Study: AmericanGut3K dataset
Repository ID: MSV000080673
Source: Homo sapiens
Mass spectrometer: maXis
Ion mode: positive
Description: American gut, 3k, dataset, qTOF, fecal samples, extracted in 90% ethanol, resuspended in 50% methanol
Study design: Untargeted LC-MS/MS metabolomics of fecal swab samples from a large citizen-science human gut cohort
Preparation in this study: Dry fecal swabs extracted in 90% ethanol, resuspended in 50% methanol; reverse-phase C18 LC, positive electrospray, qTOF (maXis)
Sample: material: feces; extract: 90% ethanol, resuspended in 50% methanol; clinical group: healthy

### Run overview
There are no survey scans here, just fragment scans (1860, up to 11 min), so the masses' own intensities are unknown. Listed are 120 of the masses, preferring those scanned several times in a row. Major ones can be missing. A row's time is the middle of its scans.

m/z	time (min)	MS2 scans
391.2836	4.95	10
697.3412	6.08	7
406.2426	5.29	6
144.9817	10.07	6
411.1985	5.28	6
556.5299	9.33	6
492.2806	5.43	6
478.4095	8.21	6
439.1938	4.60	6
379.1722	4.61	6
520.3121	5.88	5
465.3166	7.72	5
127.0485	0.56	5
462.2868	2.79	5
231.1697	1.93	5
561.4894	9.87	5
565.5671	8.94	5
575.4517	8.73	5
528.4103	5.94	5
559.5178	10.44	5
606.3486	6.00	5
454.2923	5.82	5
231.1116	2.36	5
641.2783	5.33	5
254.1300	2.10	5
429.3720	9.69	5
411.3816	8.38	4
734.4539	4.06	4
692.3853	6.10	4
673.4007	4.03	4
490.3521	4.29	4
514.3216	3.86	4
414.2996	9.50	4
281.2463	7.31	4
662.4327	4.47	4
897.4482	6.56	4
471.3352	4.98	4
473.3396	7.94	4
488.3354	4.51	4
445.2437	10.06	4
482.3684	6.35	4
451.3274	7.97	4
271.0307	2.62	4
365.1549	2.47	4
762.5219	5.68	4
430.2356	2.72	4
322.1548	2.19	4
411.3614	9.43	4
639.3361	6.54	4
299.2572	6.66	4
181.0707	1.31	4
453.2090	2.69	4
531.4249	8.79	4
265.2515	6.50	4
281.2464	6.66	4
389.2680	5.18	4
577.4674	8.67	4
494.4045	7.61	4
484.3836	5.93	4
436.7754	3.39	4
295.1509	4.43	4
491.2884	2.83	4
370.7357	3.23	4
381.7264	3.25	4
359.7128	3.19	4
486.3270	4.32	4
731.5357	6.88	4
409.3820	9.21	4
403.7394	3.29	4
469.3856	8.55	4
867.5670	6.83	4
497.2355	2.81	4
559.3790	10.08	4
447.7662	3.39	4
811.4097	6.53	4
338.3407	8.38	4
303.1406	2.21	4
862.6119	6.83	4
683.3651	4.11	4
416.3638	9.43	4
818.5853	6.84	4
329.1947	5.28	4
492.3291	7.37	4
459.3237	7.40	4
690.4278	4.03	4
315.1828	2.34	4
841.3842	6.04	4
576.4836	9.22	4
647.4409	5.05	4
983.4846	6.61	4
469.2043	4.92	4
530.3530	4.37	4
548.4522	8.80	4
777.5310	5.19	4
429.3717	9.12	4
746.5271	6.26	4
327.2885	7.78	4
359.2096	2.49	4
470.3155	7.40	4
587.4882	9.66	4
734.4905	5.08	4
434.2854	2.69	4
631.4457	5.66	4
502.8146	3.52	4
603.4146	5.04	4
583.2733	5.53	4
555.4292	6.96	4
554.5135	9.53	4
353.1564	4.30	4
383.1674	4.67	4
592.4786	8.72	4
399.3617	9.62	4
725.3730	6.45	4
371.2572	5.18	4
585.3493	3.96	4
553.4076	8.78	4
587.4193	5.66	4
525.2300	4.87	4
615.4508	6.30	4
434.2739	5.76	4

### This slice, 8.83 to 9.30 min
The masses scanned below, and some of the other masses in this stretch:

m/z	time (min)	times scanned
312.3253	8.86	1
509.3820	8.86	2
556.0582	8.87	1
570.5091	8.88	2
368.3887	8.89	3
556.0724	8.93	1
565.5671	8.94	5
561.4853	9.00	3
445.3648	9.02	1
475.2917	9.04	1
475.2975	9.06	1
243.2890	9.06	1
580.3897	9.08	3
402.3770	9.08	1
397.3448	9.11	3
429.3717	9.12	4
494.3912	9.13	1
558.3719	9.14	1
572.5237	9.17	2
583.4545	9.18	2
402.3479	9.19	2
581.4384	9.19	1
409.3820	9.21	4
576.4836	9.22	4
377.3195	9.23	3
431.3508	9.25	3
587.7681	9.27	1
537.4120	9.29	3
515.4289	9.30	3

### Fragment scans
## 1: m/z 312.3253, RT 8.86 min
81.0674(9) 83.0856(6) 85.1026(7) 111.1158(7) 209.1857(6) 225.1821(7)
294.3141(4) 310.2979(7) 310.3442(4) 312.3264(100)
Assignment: Ion formula C20H42NO+; adduct and structure open. This scan alone may not settle the call.

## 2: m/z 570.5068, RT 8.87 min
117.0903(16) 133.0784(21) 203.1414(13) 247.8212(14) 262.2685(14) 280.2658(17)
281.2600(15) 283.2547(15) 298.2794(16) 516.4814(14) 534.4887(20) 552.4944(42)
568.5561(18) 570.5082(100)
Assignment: Best ion formula, uncertain: C34H68NO5+.

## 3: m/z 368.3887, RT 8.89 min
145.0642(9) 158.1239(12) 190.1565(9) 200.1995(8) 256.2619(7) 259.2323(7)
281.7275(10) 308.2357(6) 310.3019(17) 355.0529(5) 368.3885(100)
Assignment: Best ion formula, uncertain: C24H50NO+. This scan alone may not settle the call.

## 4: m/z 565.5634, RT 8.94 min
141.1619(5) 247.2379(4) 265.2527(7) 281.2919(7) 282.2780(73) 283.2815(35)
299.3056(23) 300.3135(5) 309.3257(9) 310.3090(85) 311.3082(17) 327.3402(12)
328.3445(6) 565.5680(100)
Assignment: [M+H]+ of C36H72N2O2; probably N-[2-(hexadecanoylamino)ethyl]octadecanamide, CCCCCCCCCCCCCCCCCC(=O)NCCNC(=O)CCCCCCCCCCCCCCC or a near isomer. (p = 0.71).
Assigned peaks: 565.5680: precursor; 310.3090: C20H40NO+; 309.3257: C20H41N2+; 299.3056: C18H39N2O+; 282.2780: C18H36NO+; 281.2919: C18H37N2+; 265.2527: C18H33O+; 141.1619: C10H21+

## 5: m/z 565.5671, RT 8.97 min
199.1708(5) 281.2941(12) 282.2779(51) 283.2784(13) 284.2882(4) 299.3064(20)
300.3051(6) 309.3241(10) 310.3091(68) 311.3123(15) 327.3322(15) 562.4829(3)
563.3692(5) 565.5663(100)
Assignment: [M+H]+ of C36H72N2O2; probably N-[2-(hexadecanoylamino)ethyl]octadecanamide, CCCCCCCCCCCCCCCCCC(=O)NCCNC(=O)CCCCCCCCCCCCCCC or a near isomer. (p = 0.71).
Assigned peaks: 565.5663: precursor; 327.3322: C20H43N2O+; 310.3091: C20H40NO+; 309.3241: C20H41N2+; 299.3064: C18H39N2O+; 282.2779: C18H36NO+; 281.2941: C18H37N2+

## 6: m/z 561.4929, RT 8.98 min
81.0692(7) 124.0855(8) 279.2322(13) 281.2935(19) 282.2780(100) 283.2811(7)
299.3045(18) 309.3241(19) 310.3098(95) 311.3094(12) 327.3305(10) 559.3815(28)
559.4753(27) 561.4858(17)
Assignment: Best ion formula, uncertain: C36H65O4+. This scan alone may not settle the call.

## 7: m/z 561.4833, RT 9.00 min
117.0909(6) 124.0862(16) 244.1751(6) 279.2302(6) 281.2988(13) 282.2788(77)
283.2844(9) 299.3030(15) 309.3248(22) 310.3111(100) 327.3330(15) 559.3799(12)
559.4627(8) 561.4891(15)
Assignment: Best ion formula, uncertain: C36H65O4+. This scan alone may not settle the call. Some main peaks are unassigned, so the spectrum may be mixed.

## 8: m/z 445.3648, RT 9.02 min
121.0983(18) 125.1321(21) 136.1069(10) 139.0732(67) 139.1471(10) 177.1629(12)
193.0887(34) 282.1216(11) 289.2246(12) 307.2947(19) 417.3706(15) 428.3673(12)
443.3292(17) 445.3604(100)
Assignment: Best ion formula, uncertain: C29H49O3+. This scan alone may not settle the call.

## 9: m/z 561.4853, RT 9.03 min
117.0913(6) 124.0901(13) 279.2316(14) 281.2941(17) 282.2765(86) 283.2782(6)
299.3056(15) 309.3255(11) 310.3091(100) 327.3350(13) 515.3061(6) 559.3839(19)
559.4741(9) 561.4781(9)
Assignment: Best ion formula, uncertain: C36H65O4+. This scan alone may not settle the call. Some main peaks are unassigned, so the spectrum may be mixed.

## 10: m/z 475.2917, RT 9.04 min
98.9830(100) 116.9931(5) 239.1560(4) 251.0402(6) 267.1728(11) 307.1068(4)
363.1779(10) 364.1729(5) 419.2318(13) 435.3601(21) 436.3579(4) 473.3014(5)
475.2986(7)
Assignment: Best ion formula, uncertain: C28H44O4P+. This scan alone may not settle the call. (p = 0.88).
Possible structures for C28H43O4P [M+H]+ (probability): CC(C)(C)CC(C)(C)c1ccc(OP(=O)(O)Oc2ccc(C(C)(C)CC(C)(C)C)cc2)cc1 0.12; bis(2,4-ditert-butylphenyl) hydrogen phosphate, CC(C)(C)c1ccc(OP(=O)(O)Oc2ccc(C(C)(C)C)cc2C(C)(C)C)c(C(C)(C)C)c1 0.04; not listed 0.84
Assigned peaks: 475.2986: precursor; 419.2318: C24H36O4P+ (C4H8 lost); 307.1068: C16H20O4P+; 98.9830: H4O4P+

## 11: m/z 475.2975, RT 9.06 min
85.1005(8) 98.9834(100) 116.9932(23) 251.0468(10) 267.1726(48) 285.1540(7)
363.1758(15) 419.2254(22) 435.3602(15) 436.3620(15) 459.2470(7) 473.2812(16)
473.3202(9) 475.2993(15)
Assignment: Best ion formula, uncertain: C28H44O4P+. This scan alone may not settle the call. (p = 0.88).
Possible structures for C28H43O4P [M+H]+ (probability): CC(C)(C)CC(C)(C)c1ccc(OP(=O)(O)Oc2ccc(C(C)(C)CC(C)(C)C)cc2)cc1 0.12; bis(2,4-ditert-butylphenyl) hydrogen phosphate, CC(C)(C)c1ccc(OP(=O)(O)Oc2ccc(C(C)(C)C)cc2C(C)(C)C)c(C(C)(C)C)c1 0.04; not listed 0.84
Assigned peaks: 475.2993: precursor; 98.9834: H4O4P+; 85.1005: C6H13+

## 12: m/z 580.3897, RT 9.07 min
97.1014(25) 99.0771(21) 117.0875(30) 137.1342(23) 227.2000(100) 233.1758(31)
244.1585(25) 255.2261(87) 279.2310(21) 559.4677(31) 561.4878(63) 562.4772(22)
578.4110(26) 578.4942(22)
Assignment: Fragments with one fitting formula: 97.1014 C7H13+. No formula scored well. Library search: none.

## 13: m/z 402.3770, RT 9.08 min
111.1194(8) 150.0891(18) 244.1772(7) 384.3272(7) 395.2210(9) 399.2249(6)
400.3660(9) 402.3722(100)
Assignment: Best ion formula, uncertain: C27H48NO+. This scan alone may not settle the call.

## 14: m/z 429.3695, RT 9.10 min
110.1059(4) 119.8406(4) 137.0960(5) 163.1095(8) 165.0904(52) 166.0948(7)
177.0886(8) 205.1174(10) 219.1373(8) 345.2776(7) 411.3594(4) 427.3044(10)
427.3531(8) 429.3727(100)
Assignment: Best ion formula, uncertain: C29H49O2+. (p = 0.85).
Assigned peaks: 429.3727: precursor; 411.3594: C29H47O+ (H2O lost); 345.2776: C23H37O2+ (C6H12 lost); 219.1373: C14H19O2+; 177.0886: C11H13O2+; 165.0904: C10H13O2+; 163.1095: C11H15O+; 137.0960: C9H13O+

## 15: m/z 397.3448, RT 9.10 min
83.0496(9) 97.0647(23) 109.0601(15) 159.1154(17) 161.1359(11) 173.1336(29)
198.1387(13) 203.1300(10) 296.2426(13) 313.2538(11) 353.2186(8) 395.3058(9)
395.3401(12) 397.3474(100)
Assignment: Best ion formula, uncertain: C28H45O+.

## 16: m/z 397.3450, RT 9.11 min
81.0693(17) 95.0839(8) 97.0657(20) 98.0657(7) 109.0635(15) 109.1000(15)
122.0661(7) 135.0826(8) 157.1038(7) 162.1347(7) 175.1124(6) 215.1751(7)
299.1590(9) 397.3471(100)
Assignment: Best ion formula, uncertain: C28H45O+.

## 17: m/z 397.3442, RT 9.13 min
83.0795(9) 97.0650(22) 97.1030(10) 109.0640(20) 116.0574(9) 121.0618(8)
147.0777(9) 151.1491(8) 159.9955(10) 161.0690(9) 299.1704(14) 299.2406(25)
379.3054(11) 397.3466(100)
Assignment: Ion formula C28H45O+; adduct and structure open. This scan alone may not settle the call.

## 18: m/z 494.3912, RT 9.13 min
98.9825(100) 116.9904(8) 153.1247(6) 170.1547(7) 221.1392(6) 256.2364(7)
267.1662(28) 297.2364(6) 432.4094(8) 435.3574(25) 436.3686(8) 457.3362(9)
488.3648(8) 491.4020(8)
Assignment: Best ion formula, uncertain: C26H57NO5P+. This scan alone may not settle the call. (p = 0.75).
Assigned peaks: 435.3574: C24H52O4P+ (C2H5NO lost); 170.1547: C10H20NO+; 153.1247: C10H17O+; 98.9825: H4O4P+

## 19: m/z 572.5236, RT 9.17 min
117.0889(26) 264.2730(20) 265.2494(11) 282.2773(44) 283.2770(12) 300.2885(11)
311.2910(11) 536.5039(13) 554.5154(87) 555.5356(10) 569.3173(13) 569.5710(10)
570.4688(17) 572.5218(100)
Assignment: Best ion formula, uncertain: C34H70NO5+. (p = 0.87).
Assigned peaks: 572.5218: precursor; 554.5154: C34H68NO4+ (H2O lost); 536.5039: C34H66NO3+ (2 H2O lost); 311.2910: C20H39O2+; 300.2885: C18H38NO2+; 282.2773: C18H36NO+; 265.2494: C18H33O+; 117.0889: C6H13O2+

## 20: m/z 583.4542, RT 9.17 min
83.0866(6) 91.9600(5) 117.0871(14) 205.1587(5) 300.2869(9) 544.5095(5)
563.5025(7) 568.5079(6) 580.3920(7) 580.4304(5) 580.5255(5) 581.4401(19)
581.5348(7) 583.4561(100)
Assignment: Fragments with one fitting formula: 83.0866 C6H11+. No formula scored well. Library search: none.

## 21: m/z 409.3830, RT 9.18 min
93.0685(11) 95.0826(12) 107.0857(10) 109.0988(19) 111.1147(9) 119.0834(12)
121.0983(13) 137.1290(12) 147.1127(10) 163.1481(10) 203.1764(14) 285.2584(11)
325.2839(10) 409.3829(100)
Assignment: Best ion formula, uncertain: C30H49+. (p = 0.81).
Assigned peaks: 409.3829: precursor; 325.2839: C24H37+ (C6H12 lost); 285.2584: C21H33+; 203.1764: C15H23+; 163.1481: C12H19+; 119.0834: C9H11+; 111.1147: C8H15+; 109.0988: C8H13+; 107.0857: C8H11+; 93.0685: C7H9+

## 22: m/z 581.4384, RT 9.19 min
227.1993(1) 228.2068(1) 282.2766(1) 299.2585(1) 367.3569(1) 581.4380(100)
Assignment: Best ion formula, uncertain: C32H62NaO7+. This ion alone may not settle the call. (p = 0.90).
Assigned peaks: 581.4380: precursor; 367.3569: C24H47O2+; 299.2585: C18H35O3+; 227.1993: C14H27O2+

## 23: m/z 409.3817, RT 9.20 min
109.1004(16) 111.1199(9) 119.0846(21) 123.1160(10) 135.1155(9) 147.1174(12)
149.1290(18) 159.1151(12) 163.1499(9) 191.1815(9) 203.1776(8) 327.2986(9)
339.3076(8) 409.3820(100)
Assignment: Ion formula C30H49+; adduct and structure open. This scan alone may not settle the call. (p = 0.98).
Assigned peaks: 409.3820: precursor; 327.2986: C24H39+ (C6H10 lost); 203.1776: C15H23+; 159.1151: C12H15+; 147.1174: C11H15+; 135.1155: C10H15+; 123.1160: C9H15+; 119.0846: C9H11+; 109.1004: C8H13+

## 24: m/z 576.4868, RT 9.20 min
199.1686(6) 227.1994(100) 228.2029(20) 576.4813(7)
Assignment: [M+NH4]+ of C32H62O7; a weak lead is CCCCCCCCCCCC(=O)OCCOCCOCCOCCOC(=O)CCCCCCCCCCC or something close to it. (p = 0.64).
Assigned peaks: 576.4813: precursor; 227.1994: C14H27O2+; 199.1686: C12H23O2+

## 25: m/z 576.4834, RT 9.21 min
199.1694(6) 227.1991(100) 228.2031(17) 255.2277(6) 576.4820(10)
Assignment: [M+NH4]+ of C32H62O7; a weak lead is CCCCCCCCCCCC(=O)OCCOCCOCCOCCOC(=O)CCCCCCCCCCC or something close to it. (p = 0.66). Likely class: Glycerolipids.
Assigned peaks: 576.4820: precursor; 255.2277: C16H31O2+; 227.1991: C14H27O2+; 199.1694: C12H23O2+

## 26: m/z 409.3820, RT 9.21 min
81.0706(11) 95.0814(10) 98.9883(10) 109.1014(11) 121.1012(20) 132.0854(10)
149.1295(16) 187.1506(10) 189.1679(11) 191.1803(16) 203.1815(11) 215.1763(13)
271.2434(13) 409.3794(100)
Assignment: Best ion formula, uncertain: C30H49+. (p = 0.82).
Assigned peaks: 409.3794: precursor; 271.2434: C20H31+; 215.1763: C16H23+; 191.1803: C14H23+; 121.1012: C9H13+; 109.1014: C8H13+; 81.0706: C6H9+

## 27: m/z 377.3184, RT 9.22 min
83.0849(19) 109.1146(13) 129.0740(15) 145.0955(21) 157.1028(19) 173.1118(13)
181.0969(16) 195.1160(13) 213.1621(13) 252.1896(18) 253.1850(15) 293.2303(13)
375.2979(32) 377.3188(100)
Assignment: Best ion formula, uncertain: C28H41+.

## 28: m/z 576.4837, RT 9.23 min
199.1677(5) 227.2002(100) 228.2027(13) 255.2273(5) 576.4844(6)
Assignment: [M+NH4]+ of C32H62O7; a weak lead is CCCCCCCCCCCC(=O)OCCOCCOCCOCCOC(=O)CCCCCCCCCCC or something close to it. (p = 0.66).
Assigned peaks: 576.4844: precursor; 255.2273: C16H31O2+; 227.2002: C14H27O2+; 199.1677: C12H23O2+

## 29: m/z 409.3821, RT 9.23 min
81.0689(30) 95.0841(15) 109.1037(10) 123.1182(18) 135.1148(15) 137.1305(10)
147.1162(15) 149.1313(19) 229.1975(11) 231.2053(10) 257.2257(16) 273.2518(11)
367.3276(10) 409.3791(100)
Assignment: Best ion formula, uncertain: C30H49+. (p = 0.80).
Assigned peaks: 409.3791: precursor; 257.2257: C19H29+; 149.1313: C11H17+; 147.1162: C11H15+; 137.1305: C10H17+; 135.1148: C10H15+; 95.0841: C7H11+; 81.0689: C6H9+

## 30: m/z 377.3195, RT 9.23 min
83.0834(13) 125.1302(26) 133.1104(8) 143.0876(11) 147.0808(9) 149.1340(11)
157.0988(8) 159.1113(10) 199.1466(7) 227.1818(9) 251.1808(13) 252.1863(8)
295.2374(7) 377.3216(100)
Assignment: Ion formula C28H41+; adduct and structure open. This scan alone may not settle the call.

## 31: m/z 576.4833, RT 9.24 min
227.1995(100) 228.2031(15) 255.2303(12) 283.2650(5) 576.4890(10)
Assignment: [M+NH4]+ of C32H62O7; a weak lead is CCCCCCCCCCCC(=O)OCCOCCOCCOCCOC(=O)CCCCCCCCCCC or something close to it. (p = 0.65).
Assigned peaks: 255.2303: C16H31O2+; 227.1995: C14H27O2+

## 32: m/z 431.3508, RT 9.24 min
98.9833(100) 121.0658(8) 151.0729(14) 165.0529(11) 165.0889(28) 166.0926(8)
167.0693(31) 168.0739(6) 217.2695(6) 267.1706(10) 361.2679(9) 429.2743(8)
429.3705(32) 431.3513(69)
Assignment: Best ion formula, uncertain: C28H47O3+. This scan alone may not settle the call.

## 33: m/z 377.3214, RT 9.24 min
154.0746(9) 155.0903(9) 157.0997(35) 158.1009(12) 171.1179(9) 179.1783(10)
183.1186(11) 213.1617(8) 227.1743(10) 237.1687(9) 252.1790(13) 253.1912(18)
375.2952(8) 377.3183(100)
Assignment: Ion formula C28H41+; adduct and structure open. This scan alone may not settle the call.

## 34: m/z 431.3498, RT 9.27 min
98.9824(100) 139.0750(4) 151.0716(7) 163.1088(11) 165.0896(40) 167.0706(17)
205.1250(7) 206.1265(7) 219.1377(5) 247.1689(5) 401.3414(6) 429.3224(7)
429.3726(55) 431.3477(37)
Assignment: Best ion formula, uncertain: C28H47O3+. This scan alone may not settle the call. Some main peaks are unassigned, so the spectrum may be mixed.

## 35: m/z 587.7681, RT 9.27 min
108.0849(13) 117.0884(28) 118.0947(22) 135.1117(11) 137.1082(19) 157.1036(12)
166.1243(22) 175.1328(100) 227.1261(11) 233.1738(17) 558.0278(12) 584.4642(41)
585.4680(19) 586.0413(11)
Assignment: Fragments with one fitting formula: 137.1082 C8H13N2+. No formula scored well. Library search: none.

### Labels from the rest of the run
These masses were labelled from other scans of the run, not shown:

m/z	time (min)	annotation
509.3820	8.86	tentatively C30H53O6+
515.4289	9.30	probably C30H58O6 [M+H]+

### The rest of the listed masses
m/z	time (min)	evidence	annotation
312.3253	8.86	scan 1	probably C20H42NO+
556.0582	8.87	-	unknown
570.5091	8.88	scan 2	tentatively C34H68NO5+
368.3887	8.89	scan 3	tentatively C24H50NO+
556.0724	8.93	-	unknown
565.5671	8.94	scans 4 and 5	likely N-[2-(hexadecanoylamino)ethyl]octadecanamide or an isomer, C36H72N2O2 [M+H]+, usually a lab contaminant
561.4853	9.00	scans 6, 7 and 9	tentatively C36H65O4+
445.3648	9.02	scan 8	tentatively C29H49O3+
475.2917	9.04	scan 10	tentatively C28H44O4P+
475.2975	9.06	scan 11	tentatively C28H44O4P+
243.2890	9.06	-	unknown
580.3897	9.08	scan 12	unknown
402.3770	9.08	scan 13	tentatively C27H48NO+
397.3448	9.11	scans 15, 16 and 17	tentatively C28H45O+
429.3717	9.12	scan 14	tentatively C29H49O2+
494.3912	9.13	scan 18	tentatively C26H57NO5P+
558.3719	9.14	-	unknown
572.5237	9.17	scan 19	tentatively C34H70NO5+
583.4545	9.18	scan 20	unknown
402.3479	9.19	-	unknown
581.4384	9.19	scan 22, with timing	probably [M+Na]+ of the molecule that gives 576.4836 (C32H62O7), usually a lab contaminant
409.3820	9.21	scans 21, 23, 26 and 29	tentatively C30H49+
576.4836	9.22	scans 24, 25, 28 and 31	tentatively CCCCCCCCCCCC(=O)OCCOCCOCCOCCOC(=O)CCCCCCCCCCC or an isomer, C32H62O7 [M+NH4]+, usually a lab contaminant
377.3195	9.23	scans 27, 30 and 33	tentatively C28H41+
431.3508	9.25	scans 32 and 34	tentatively C28H47O3+
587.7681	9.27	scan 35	unknown
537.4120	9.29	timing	probably [M+Na]+ of the molecule that gives 515.4289 (C30H58O6)

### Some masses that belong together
- At 9.22 min, 2 masses probably come from one molecule, tentatively CCCCCCCCCCCC(=O)OCCOCCOCCOCCOC(=O)CCCCCCCCCCC or an isomer (C32H62O7), usually a lab contaminant: 576.4836 [M+NH4]+ and 581.4384 [M+Na]+.
- At 9.30 min, 2 masses probably come from one molecule, C30H58O6: 515.4289 [M+H]+ and 537.4120 [M+Na]+.